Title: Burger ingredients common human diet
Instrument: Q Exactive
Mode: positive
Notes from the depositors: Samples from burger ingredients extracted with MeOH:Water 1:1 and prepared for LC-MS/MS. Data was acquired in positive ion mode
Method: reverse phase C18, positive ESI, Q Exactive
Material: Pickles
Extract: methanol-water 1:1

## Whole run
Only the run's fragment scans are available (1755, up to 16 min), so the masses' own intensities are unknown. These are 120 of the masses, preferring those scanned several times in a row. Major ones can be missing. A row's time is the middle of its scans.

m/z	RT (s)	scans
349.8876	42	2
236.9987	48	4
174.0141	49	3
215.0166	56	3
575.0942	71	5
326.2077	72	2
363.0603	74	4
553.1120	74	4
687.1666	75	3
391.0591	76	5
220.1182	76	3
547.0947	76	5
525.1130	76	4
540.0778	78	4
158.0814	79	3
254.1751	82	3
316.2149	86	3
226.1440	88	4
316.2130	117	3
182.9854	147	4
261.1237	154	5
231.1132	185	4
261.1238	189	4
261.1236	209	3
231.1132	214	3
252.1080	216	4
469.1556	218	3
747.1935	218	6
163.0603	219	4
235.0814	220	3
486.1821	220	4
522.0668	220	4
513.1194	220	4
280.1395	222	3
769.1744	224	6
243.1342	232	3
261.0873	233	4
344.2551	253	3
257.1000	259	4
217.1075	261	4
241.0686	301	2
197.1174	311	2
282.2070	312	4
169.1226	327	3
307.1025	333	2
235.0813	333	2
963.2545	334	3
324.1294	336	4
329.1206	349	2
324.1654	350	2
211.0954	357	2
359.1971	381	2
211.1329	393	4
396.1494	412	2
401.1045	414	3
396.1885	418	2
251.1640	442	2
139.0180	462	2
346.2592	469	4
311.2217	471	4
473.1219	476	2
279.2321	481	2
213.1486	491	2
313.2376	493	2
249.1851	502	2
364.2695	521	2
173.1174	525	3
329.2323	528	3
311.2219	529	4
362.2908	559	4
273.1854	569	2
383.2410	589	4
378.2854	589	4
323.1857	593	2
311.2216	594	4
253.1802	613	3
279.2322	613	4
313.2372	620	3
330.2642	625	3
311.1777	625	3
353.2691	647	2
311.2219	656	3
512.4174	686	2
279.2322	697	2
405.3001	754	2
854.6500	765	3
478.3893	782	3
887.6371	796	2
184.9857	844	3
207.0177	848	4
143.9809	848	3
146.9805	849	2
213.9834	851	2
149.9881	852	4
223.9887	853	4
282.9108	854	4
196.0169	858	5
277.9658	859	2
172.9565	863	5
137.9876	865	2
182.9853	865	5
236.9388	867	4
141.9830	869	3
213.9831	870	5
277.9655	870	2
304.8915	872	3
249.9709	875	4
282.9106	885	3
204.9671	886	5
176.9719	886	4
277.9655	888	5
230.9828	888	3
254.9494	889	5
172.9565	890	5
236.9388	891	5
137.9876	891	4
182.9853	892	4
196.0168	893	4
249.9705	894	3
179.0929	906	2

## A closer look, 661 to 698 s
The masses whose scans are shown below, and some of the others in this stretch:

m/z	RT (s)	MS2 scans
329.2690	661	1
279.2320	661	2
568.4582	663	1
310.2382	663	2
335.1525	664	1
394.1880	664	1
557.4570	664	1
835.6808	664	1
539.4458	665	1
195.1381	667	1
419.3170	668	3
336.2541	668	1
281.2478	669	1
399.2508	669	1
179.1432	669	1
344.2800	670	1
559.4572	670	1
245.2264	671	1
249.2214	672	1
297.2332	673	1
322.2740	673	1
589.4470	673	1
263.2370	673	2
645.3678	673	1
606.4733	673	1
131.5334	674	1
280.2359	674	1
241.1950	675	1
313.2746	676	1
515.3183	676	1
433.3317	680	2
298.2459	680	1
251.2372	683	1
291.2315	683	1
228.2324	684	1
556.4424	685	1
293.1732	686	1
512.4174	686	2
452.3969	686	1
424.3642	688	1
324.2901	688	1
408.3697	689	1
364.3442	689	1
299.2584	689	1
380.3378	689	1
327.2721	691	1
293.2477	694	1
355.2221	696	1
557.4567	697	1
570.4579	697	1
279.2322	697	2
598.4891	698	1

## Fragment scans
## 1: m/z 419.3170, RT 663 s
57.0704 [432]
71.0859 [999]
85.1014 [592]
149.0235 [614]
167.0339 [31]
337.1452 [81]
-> By mass alone: 85.1014 C6H13+, 71.0859 C5H11+. Formula candidates: C26H43O4+, score 0.41. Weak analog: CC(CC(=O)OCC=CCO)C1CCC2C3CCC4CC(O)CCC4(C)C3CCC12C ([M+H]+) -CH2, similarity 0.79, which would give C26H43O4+.

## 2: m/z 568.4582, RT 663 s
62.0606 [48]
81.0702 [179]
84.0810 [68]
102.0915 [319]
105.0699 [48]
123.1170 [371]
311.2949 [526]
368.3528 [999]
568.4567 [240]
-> Likely formula C33H61NO6 ([M+H]+, ion C33H62NO6+). (p = 0.97). Class: Fatty Acyls.
Annotated peaks: 568.4567: C33H62NO6+ (precursor); 368.3528: C23H46NO2+; 311.2949: C20H39O2+; 123.1170: C9H15+; 105.0699: C8H9+; 102.0915: C5H12NO+; 84.0810: C5H10N+; 81.0702: C6H9+; 62.0606: C2H8NO+
Candidates for C33H61NO6 [M+H]+, with the chance of each: CCCCCCCCCCCCCCCCCC(=O)OCCN1C(C)(C)CC(OC(=O)CCC(=O)O)CC1(C)C (in silico), p=22%; not listed, p=78%

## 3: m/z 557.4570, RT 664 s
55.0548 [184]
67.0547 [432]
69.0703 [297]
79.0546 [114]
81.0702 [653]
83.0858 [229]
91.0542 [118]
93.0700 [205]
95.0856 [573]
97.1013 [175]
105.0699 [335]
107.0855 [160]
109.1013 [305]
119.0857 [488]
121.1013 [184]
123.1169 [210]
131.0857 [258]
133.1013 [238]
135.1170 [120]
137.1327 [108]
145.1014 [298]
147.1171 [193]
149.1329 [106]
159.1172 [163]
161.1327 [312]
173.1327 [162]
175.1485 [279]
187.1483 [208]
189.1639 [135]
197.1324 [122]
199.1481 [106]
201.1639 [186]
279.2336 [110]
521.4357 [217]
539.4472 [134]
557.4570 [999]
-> The ion is C36H61O4+. (p = 1.00). Class: Fatty Acyls.
Annotated peaks: 557.4570: C36H61O4+ (precursor); 539.4472: C36H59O3+ loss of H2O; 521.4357: C36H57O2+ loss of 2 H2O; 201.1639: C15H21+; 199.1481: C15H19+; 197.1324: C15H17+; 189.1639: C14H21+; 187.1483: C14H19+; 175.1485: C13H19+; 173.1327: C13H17+; 161.1327: C12H17+; 159.1172: C12H15+; 149.1329: C11H17+; 147.1171: C11H15+; 145.1014: C11H13+; 137.1327: C10H17+; 135.1170: C10H15+; 133.1013: C10H13+; 131.0857: C10H11+; 123.1169: C9H15+; 121.1013: C9H13+; 119.0857: C9H11+; 109.1013: C8H13+; 107.0855: C8H11+; 105.0699: C8H9+; 97.1013: C7H13+; 95.0856: C7H11+; 93.0700: C7H9+; 91.0542: C7H7+; 83.0858: C6H11+; 81.0702: C6H9+; 79.0546: C6H7+; 69.0703: C5H9+; 67.0547: C5H7+; 55.0548: C4H7+

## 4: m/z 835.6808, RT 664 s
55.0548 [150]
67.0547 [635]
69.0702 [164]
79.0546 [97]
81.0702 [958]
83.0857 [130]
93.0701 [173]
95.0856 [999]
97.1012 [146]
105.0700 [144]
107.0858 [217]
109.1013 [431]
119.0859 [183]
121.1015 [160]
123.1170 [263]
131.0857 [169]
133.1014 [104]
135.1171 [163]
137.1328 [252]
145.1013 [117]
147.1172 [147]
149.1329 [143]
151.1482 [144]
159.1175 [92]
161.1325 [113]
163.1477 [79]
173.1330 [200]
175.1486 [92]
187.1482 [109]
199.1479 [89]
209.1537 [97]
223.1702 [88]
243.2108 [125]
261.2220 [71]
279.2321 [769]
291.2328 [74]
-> By mass alone: 173.1330 C13H17+, 161.1325 C12H17+, 159.1175 C12H15+, 151.1482 C11H19+, 149.1329 C11H17+, 147.1172 C11H15+, 145.1013 C11H13+, 137.1328 C10H17+, 135.1171 C10H15+, 133.1014 C10H13+, 131.0857 C10H11+, 123.1170 C9H15+, 121.1015 C9H13+, 119.0859 C9H11+, 109.1013 C8H13+, 107.0858 C8H11+, 105.0700 C8H9+, 97.1012 C7H13+, 95.0856 C7H11+, 93.0701 C7H9+, 83.0857 C6H11+, 81.0702 C6H9+, 79.0546 C6H7+, 69.0702 C5H9+, 67.0547 C5H7+.

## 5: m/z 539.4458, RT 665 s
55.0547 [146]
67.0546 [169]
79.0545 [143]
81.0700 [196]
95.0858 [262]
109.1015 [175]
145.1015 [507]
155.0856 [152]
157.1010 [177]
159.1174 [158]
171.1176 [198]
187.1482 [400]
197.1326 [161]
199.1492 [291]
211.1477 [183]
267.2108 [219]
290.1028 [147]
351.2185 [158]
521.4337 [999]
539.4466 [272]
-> Ion formula probably C36H59O3+. (p = 0.56).
Annotated peaks: 539.4466: C36H59O3+ (precursor); 267.2108: C20H27+; 211.1477: C16H19+; 199.1492: C15H19+; 197.1326: C15H17+; 187.1482: C14H19+; 171.1176: C13H15+; 159.1174: C12H15+; 157.1010: C12H13+; 155.0856: C12H11+; 145.1015: C11H13+; 109.1015: C8H13+; 95.0858: C7H11+; 81.0700: C6H9+; 79.0545: C6H7+; 67.0546: C5H7+; 55.0547: C4H7+

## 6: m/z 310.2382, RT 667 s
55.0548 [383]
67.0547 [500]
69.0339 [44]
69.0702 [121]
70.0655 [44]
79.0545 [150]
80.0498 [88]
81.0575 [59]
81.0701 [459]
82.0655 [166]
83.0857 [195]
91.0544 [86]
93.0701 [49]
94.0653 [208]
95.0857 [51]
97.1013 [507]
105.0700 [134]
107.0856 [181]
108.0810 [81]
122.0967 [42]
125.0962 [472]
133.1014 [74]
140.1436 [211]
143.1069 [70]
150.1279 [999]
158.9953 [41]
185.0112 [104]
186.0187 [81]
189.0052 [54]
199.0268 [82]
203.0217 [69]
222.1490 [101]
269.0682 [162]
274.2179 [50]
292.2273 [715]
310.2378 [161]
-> The ion is C18H32NO3+. (p = 1.00).
Annotated peaks: 310.2378: C18H32NO3+ (precursor); 292.2273: C18H30NO2+ loss of H2O; 274.2179: C18H28NO+ loss of 2 H2O; 222.1490: C13H20NO2+ loss of C5H12O; 150.1279: C10H16N+; 143.1069: C8H15O2+; 140.1436: C9H18N+; 133.1014: C10H13+; 125.0962: C8H13O+; 122.0967: C8H12N+; 108.0810: C7H10N+; 107.0856: C8H11+; 105.0700: C8H9+; 97.1013: C7H13+; 95.0857: C7H11+; 94.0653: C6H8N+; 93.0701: C7H9+; 91.0544: C7H7+; 83.0857: C6H11+; 82.0655: C5H8N+; 81.0701: C6H9+; 80.0498: C5H6N+; 79.0545: C6H7+; 70.0655: C4H8N+; 69.0702: C5H9+; 69.0339: C4H5O+; 67.0547: C5H7+; 55.0548: C4H7+

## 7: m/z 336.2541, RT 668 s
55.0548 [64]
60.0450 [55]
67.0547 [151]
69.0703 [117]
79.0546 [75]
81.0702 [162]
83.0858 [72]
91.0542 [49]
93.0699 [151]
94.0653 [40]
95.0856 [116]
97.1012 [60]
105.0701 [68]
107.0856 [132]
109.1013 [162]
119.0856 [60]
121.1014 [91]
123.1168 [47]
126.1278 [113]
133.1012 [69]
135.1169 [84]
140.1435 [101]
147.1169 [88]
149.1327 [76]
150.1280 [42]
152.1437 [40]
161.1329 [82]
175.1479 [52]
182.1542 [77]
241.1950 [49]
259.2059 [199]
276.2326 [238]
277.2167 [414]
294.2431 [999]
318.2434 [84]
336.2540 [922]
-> The ion is C20H34NO3+. (p = 1.00).
Annotated peaks: 336.2540: C20H34NO3+ (precursor); 318.2434: C20H32NO2+ loss of H2O; 294.2431: C18H32NO2+ loss of C2H2O; 277.2167: C18H29O2+ loss of C2H5NO; 276.2326: C18H30NO+ loss of C2H4O2; 259.2059: C18H27O+ loss of C2H7NO2; 241.1950: C18H25+; 182.1542: C11H20NO+; 175.1479: C13H19+; 161.1329: C12H17+; 152.1437: C10H18N+; 150.1280: C10H16N+; 149.1327: C11H17+; 147.1169: C11H15+; 140.1435: C9H18N+; 135.1169: C10H15+; 133.1012: C10H13+; 126.1278: C8H16N+; 123.1168: C9H15+; 121.1014: C9H13+; 119.0856: C9H11+; 109.1013: C8H13+; 107.0856: C8H11+; 105.0701: C8H9+; 97.1012: C7H13+; 95.0856: C7H11+; 94.0653: C6H8N+; 93.0699: C7H9+; 91.0542: C7H7+; 83.0858: C6H11+; 81.0702: C6H9+; 79.0546: C6H7+; 69.0703: C5H9+; 67.0547: C5H7+; 60.0450: C2H6NO+; 55.0548: C4H7+

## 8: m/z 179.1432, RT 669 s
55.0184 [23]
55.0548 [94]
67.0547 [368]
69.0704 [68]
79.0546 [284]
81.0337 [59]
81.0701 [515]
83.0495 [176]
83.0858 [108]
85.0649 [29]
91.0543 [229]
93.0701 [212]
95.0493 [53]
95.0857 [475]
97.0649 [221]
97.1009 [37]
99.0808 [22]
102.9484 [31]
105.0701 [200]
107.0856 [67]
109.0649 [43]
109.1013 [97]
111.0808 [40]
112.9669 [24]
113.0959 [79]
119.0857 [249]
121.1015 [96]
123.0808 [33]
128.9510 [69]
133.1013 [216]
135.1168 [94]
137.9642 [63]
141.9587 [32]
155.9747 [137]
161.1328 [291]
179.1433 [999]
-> The ion is C12H19O+. (p = 0.99).
Annotated peaks: 179.1433: C12H19O+ (precursor); 161.1328: C12H17+ loss of H2O; 135.1168: C10H15+ loss of C2H4O; 133.1013: C10H13+ loss of C2H6O; 123.0808: C8H11O+ loss of C4H8; 121.1015: C9H13+ loss of C3H6O; 119.0857: C9H11+ loss of C3H8O; 113.0959: C7H13O+ loss of C5H6; 111.0808: C7H11O+ loss of C5H8; 109.1013: C8H13+ loss of C4H6O; 109.0649: C7H9O+ loss of C5H10; 107.0856: C8H11+ loss of C4H8O; 105.0701: C8H9+ loss of C4H10O; 99.0808: C6H11O+ loss of C6H8; 97.1009: C7H13+ loss of C5H6O; 97.0649: C6H9O+ loss of C6H10; 95.0857: C7H11+ loss of C5H8O; 95.0493: C6H7O+ loss of C6H12; 93.0701: C7H9+ loss of C5H10O; 91.0543: C7H7+ loss of C5H12O; 85.0649: C5H9O+ loss of C7H10; 83.0858: C6H11+ loss of C6H8O; 83.0495: C5H7O+ loss of C7H12; 81.0701: C6H9+ loss of C6H10O; 81.0337: C5H5O+ loss of C7H14; 79.0546: C6H7+; 69.0704: C5H9+; 67.0547: C5H7+; 55.0548: C4H7+; 55.0184: C3H3O+

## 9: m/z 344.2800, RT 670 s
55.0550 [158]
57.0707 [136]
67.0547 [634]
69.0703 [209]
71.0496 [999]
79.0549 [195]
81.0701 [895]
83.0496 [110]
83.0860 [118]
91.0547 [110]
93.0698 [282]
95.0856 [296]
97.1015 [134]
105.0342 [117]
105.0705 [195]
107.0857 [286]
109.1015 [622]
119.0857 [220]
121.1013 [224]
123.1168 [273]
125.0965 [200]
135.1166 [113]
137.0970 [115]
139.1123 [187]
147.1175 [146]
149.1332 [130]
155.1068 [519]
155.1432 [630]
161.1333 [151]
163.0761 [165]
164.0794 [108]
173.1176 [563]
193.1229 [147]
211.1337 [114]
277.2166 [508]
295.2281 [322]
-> The ion is C19H38NO4+. (p = 1.00). Class: Fatty Acyls.
Annotated peaks: 295.2281: C18H31O3+; 277.2166: C18H29O2+; 173.1176: C9H17O3+; 163.0761: C10H11O2+; 161.1333: C12H17+; 155.1432: C10H19O+; 155.1068: C9H15O2+; 149.1332: C11H17+; 147.1175: C11H15+; 139.1123: C9H15O+; 137.0970: C9H13O+; 135.1166: C10H15+; 125.0965: C8H13O+; 123.1168: C9H15+; 121.1013: C9H13+; 119.0857: C9H11+; 109.1015: C8H13+; 107.0857: C8H11+; 105.0705: C8H9+; 105.0342: C7H5O+; 97.1015: C7H13+; 95.0856: C7H11+; 93.0698: C7H9+; 91.0547: C7H7+; 83.0860: C6H11+; 83.0496: C5H7O+; 81.0701: C6H9+; 79.0549: C6H7+; 71.0496: C4H7O+; 69.0703: C5H9+; 67.0547: C5H7+; 57.0707: C4H9+; 55.0550: C4H7+

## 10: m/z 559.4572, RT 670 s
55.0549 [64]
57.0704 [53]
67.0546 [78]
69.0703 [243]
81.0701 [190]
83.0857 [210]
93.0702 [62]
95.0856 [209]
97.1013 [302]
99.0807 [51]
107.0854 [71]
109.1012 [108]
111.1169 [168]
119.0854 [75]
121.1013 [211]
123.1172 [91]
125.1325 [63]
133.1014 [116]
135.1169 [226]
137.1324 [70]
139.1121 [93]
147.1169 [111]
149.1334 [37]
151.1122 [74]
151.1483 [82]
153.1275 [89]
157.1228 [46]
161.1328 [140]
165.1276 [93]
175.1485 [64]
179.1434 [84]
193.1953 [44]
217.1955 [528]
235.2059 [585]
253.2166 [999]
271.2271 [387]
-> Ion formula probably C32H63O7+. (p = 0.53).
Annotated peaks: 271.2271: C16H31O3+; 253.2166: C16H29O2+; 235.2059: C16H27O+; 217.1955: C16H25+; 193.1953: C14H25+; 179.1434: C12H19O+; 175.1485: C13H19+; 165.1276: C11H17O+; 161.1328: C12H17+; 157.1228: C9H17O2+; 153.1275: C10H17O+; 151.1483: C11H19+; 151.1122: C10H15O+; 147.1169: C11H15+; 139.1121: C9H15O+; 137.1324: C10H17+; 135.1169: C10H15+; 133.1014: C10H13+; 125.1325: C9H17+; 123.1172: C9H15+; 121.1013: C9H13+; 119.0854: C9H11+; 111.1169: C8H15+; 109.1012: C8H13+; 107.0854: C8H11+; 99.0807: C6H11O+; 97.1013: C7H13+; 95.0856: C7H11+; 93.0702: C7H9+; 83.0857: C6H11+; 81.0701: C6H9+; 69.0703: C5H9+; 67.0546: C5H7+; 57.0704: C4H9+; 55.0549: C4H7+
Candidates for C32H62O7 [M+H]+, with the chance of each: O=C(O)CCCCCCCCC(O)CCCCCCOC(=O)CCCCCCCCC(O)CCCCCCO, p=7%; O=C(O)CCCCCCCCC(CCCCCCO)OC(=O)CCCCCCCCC(O)CCCCCCO, p=6%; not listed, p=87%

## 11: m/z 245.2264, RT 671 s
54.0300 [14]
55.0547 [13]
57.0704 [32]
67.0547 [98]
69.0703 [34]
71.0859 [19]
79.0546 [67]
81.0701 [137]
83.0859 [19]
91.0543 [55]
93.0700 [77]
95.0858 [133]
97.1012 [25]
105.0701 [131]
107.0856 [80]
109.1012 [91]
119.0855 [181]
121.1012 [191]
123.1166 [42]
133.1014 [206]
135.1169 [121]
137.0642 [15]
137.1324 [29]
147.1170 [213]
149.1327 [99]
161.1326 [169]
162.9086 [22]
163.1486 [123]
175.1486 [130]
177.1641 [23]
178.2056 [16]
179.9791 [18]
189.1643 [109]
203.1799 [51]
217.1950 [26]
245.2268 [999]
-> The ion is C18H29+. (p = 1.00).
Annotated peaks: 245.2268: C18H29+ (precursor); 217.1950: C16H25+ loss of C2H4; 203.1799: C15H23+ loss of C3H6; 189.1643: C14H21+ loss of C4H8; 177.1641: C13H21+ loss of C5H8; 175.1486: C13H19+ loss of C5H10; 163.1486: C12H19+ loss of C6H10; 161.1326: C12H17+ loss of C6H12; 149.1327: C11H17+ loss of C7H12; 147.1170: C11H15+ loss of C7H14; 137.1324: C10H17+; 135.1169: C10H15+; 133.1014: C10H13+; 123.1166: C9H15+; 121.1012: C9H13+; 119.0855: C9H11+; 109.1012: C8H13+; 107.0856: C8H11+; 105.0701: C8H9+; 97.1012: C7H13+; 95.0858: C7H11+; 93.0700: C7H9+; 91.0543: C7H7+; 83.0859: C6H11+; 81.0701: C6H9+; 79.0546: C6H7+; 71.0859: C5H11+; 69.0703: C5H9+; 67.0547: C5H7+; 57.0704: C4H9+; 55.0547: C4H7+

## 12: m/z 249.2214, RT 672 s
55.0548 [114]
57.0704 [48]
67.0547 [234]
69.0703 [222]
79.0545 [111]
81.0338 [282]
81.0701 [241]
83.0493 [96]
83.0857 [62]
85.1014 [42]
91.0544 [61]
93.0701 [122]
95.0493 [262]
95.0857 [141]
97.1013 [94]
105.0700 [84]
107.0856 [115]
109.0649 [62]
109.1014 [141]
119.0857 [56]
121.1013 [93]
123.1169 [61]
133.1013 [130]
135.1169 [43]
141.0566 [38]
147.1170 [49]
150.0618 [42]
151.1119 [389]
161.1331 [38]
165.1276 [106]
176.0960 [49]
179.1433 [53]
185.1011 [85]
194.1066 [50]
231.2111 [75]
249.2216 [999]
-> The ion is C17H29O+. (p = 1.00).
Annotated peaks: 249.2216: C17H29O+ (precursor); 231.2111: C17H27+ loss of H2O; 179.1433: C12H19O+ loss of C5H10; 165.1276: C11H17O+ loss of C6H12; 161.1331: C12H17+ loss of C5H12O; 151.1119: C10H15O+ loss of C7H14; 147.1170: C11H15+; 135.1169: C10H15+; 133.1013: C10H13+; 123.1169: C9H15+; 121.1013: C9H13+; 119.0857: C9H11+; 109.1014: C8H13+; 109.0649: C7H9O+; 107.0856: C8H11+; 105.0700: C8H9+; 97.1013: C7H13+; 95.0857: C7H11+; 95.0493: C6H7O+; 93.0701: C7H9+; 91.0544: C7H7+; 85.1014: C6H13+; 83.0857: C6H11+; 83.0493: C5H7O+; 81.0701: C6H9+; 81.0338: C5H5O+; 79.0545: C6H7+; 69.0703: C5H9+; 67.0547: C5H7+; 57.0704: C4H9+; 55.0548: C4H7+

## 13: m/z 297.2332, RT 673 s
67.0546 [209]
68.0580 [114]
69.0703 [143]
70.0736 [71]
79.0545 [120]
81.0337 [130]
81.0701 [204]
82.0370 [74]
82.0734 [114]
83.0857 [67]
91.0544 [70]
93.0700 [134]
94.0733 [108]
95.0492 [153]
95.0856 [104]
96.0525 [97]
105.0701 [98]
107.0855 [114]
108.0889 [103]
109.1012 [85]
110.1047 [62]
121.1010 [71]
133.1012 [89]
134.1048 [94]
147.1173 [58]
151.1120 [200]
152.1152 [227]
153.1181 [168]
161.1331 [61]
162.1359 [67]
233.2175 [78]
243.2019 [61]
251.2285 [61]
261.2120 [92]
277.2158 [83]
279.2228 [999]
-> Neutral losses: H2O to 279.2228. By mass alone: 161.1331 C12H17+, 147.1173 C11H15+, 133.1012 C10H13+, 121.1010 C9H13+, 109.1012 C8H13+, 107.0855 C8H11+, 105.0701 C8H9+, 95.0856 C7H11+, 95.0492 C6H7O+, 93.0700 C7H9+, 91.0544 C7H7+, 83.0857 C6H11+, 81.0701 C6H9+, 81.0337 C5H5O+, 79.0545 C6H7+, 69.0703 C5H9+, 67.0546 C5H7+.

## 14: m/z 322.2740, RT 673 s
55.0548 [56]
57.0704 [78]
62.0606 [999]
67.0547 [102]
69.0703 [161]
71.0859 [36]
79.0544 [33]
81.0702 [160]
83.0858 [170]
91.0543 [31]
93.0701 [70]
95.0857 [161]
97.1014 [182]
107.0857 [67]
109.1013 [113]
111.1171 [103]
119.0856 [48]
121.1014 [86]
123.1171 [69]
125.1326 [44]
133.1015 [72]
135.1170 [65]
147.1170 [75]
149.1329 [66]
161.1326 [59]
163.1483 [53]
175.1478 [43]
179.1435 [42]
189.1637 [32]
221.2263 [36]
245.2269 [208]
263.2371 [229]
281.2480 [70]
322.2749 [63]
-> Level 3: NAE 18:3 | C20H35NO2 | [M+H]+.
Annotated peaks: 322.2749: C20H36NO2+ (precursor); 281.2480: C18H33O2+ loss of C2H3N; 263.2371: C18H31O+ loss of C2H5NO; 245.2269: C18H29+ loss of C2H7NO2; 179.1435: C12H19O+; 175.1478: C13H19+; 163.1483: C12H19+; 161.1326: C12H17+; 149.1329: C11H17+; 147.1170: C11H15+; 135.1170: C10H15+; 133.1015: C10H13+; 125.1326: C9H17+; 123.1171: C9H15+; 121.1014: C9H13+; 119.0856: C9H11+; 111.1171: C8H15+; 109.1013: C8H13+; 107.0857: C8H11+; 97.1014: C7H13+; 95.0857: C7H11+; 93.0701: C7H9+; 83.0858: C6H11+; 81.0702: C6H9+; 69.0703: C5H9+; 67.0547: C5H7+; 62.0606: C2H8NO+; 57.0704: C4H9+; 55.0548: C4H7+

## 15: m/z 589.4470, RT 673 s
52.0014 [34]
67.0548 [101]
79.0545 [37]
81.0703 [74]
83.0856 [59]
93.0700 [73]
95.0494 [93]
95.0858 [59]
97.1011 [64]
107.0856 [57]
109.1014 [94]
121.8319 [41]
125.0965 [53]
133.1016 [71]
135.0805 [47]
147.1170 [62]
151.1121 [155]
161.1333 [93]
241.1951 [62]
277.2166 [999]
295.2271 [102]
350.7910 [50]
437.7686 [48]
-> The ion is C36H61O6+. (p = 0.97).
Annotated peaks: 295.2271: C18H31O3+; 277.2166: C18H29O2+; 241.1951: C18H25+; 161.1333: C12H17+; 151.1121: C10H15O+; 147.1170: C11H15+; 135.0805: C9H11O+; 133.1016: C10H13+; 125.0965: C8H13O+; 109.1014: C8H13+; 107.0856: C8H11+; 97.1011: C7H13+; 95.0858: C7H11+; 95.0494: C6H7O+; 93.0700: C7H9+; 83.0856: C6H11+; 81.0703: C6H9+; 67.0548: C5H7+

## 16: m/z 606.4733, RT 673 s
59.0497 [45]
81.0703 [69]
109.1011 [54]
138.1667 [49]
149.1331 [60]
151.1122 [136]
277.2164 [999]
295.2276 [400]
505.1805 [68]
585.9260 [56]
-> Ion formula probably C36H64NO6+. (p = 0.66).
Annotated peaks: 295.2276: C18H31O3+; 277.2164: C18H29O2+; 151.1122: C10H15O+; 149.1331: C11H17+; 109.1011: C8H13+; 81.0703: C6H9+; 59.0497: C3H7O+

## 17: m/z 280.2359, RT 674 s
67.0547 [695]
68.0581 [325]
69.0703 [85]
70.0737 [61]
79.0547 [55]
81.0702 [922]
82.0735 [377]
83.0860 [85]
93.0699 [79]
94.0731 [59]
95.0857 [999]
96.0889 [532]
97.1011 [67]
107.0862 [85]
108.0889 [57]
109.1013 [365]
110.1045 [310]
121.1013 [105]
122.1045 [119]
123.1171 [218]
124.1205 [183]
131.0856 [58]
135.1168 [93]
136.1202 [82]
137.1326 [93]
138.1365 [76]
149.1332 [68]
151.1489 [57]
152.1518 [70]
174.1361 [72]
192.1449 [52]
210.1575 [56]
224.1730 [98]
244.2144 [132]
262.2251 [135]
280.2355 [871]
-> The ion is C18H31O2+. (p = 0.98) Class: Fatty Acyls. The selected precursor is its M+1 isotope peak.

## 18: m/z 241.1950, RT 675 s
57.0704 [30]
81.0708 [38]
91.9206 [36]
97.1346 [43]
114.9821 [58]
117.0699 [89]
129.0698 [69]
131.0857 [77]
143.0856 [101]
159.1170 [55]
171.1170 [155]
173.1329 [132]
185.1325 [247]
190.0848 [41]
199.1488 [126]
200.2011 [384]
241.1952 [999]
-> Ion formula probably C18H25+. (p = 0.76).
Annotated peaks: 241.1952: C18H25+ (precursor); 199.1488: C15H19+ loss of C3H6; 185.1325: C14H17+ loss of C4H8; 173.1329: C13H17+ loss of C5H8; 171.1170: C13H15+ loss of C5H10; 159.1170: C12H15+ loss of C6H10; 143.0856: C11H11+ loss of C7H14; 131.0857: C10H11+; 129.0698: C10H9+; 117.0699: C9H9+; 81.0708: C6H9+; 57.0704: C4H9+

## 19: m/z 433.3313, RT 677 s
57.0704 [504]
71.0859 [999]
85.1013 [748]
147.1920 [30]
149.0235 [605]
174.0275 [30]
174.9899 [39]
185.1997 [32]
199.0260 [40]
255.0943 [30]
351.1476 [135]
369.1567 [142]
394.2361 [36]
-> Likely formula C27H44O4 ([M+H]+, ion C27H45O4+). (p = 0.91). Class: Benzene and substituted derivatives.
Annotated peaks: 149.0235: C8H5O3+; 85.1013: C6H13+; 71.0859: C5H11+; 57.0704: C4H9+
Candidates for C27H44O4 [M+H]+, with the chance of each: CC(C)CCCCCCCOC(=O)c1ccccc1C(=O)OCCCCCCC(C)C, p=14%; 2-O-decyl 1-O-nonyl benzene-1,2-dicarboxylate, CCCCCCCCCCOC(=O)c1ccccc1C(=O)OCCCCCCCCC, p=9%; not listed, p=77%

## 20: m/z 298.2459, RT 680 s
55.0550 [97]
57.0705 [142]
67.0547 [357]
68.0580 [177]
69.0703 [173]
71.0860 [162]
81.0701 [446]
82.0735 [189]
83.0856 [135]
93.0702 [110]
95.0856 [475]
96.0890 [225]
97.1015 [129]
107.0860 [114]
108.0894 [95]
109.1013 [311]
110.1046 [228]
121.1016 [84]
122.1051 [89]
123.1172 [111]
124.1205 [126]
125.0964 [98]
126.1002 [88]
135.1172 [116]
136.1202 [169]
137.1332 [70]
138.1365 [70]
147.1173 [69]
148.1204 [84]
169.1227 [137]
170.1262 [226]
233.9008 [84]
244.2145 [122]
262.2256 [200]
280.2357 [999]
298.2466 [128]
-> The ion is C18H33O3+. The selected precursor is its M+1 isotope peak. (p = 0.97)

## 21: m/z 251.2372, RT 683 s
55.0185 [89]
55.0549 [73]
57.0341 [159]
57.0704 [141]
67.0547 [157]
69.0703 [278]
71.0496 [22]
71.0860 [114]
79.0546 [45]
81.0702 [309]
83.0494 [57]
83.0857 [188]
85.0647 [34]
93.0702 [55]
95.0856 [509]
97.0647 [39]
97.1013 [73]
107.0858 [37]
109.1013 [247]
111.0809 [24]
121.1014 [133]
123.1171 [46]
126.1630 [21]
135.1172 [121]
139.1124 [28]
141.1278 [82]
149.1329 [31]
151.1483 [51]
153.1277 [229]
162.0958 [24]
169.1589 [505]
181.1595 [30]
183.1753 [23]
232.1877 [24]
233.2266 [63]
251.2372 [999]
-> The ion is C17H31O+. (p = 1.00). Class: Organooxygen compounds.
Annotated peaks: 251.2372: C17H31O+ (precursor); 233.2266: C17H29+ loss of H2O; 183.1753: C12H23O+ loss of C5H8; 181.1595: C12H21O+ loss of C5H10; 169.1589: C11H21O+ loss of C6H10; 153.1277: C10H17O+ loss of C7H14; 151.1483: C11H19+; 149.1329: C11H17+; 141.1278: C9H17O+; 139.1124: C9H15O+; 135.1172: C10H15+; 123.1171: C9H15+; 121.1014: C9H13+; 111.0809: C7H11O+; 109.1013: C8H13+; 107.0858: C8H11+; 97.1013: C7H13+; 97.0647: C6H9O+; 95.0856: C7H11+; 93.0702: C7H9+; 85.0647: C5H9O+; 83.0857: C6H11+; 83.0494: C5H7O+; 81.0702: C6H9+; 79.0546: C6H7+; 71.0860: C5H11+; 71.0496: C4H7O+; 69.0703: C5H9+; 67.0547: C5H7+; 57.0704: C4H9+; 57.0341: C3H5O+; 55.0549: C4H7+; 55.0185: C3H3O+

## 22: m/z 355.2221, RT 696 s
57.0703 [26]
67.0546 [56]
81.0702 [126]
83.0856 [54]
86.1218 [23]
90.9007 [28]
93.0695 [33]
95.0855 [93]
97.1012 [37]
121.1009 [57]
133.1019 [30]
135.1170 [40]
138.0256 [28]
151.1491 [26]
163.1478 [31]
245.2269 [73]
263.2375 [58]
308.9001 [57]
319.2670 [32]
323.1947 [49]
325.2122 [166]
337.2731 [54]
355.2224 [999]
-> Neutral losses: CH2O to 325.2122. By mass alone: 163.1478 C12H19+, 135.1170 C10H15+, 121.1009 C9H13+, 97.1012 C7H13+, 95.0855 C7H11+, 83.0856 C6H11+, 81.0702 C6H9+, 67.0546 C5H7+, 57.0703 C4H9+.

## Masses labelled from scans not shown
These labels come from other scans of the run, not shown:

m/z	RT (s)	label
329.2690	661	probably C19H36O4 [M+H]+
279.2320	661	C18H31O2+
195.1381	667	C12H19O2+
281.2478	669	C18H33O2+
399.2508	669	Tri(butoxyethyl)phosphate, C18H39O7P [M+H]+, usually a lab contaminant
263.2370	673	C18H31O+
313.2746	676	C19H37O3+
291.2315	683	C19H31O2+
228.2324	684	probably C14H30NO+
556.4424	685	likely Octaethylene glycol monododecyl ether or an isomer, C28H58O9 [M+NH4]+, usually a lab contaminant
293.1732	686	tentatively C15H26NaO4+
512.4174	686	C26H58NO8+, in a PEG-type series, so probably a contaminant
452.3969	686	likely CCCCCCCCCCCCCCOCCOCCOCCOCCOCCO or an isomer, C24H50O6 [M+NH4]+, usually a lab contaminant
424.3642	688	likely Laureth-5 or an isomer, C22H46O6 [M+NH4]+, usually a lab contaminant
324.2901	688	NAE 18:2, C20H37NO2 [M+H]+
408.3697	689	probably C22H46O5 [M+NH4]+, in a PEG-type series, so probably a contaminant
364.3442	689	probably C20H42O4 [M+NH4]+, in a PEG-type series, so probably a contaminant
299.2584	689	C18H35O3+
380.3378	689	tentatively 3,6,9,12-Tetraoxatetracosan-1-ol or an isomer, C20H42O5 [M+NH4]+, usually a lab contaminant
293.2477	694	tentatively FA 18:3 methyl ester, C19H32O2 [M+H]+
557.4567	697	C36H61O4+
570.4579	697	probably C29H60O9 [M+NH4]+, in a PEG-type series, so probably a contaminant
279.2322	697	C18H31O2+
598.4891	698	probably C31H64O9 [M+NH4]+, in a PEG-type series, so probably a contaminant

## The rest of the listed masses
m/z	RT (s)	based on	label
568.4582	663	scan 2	probably C33H61NO6 [M+H]+
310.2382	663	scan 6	C18H32NO3+
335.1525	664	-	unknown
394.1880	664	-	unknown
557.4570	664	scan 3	C36H61O4+
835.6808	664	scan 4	unknown
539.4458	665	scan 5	tentatively C36H59O3+
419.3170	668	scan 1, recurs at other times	unknown (perhaps background, or a peak's tail)
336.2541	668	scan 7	C20H34NO3+
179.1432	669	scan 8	C12H19O+
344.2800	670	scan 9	C19H38NO4+
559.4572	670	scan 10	tentatively C32H63O7+
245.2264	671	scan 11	C18H29+
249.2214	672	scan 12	C17H29O+
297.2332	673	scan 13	unknown
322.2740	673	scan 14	NAE 18:3, C20H35NO2 [M+H]+
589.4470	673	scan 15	C36H61O6+
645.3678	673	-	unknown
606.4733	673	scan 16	tentatively C36H64NO6+
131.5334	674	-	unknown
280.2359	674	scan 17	perhaps an isotope peak of C18H31O2+
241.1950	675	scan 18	tentatively C18H25+
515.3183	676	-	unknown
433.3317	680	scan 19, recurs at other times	probably C27H44O4 [M+H]+ (perhaps background, or a peak's tail)
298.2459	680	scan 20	perhaps an isotope peak of C18H33O3+
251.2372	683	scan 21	C17H31O+
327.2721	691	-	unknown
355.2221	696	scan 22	unknown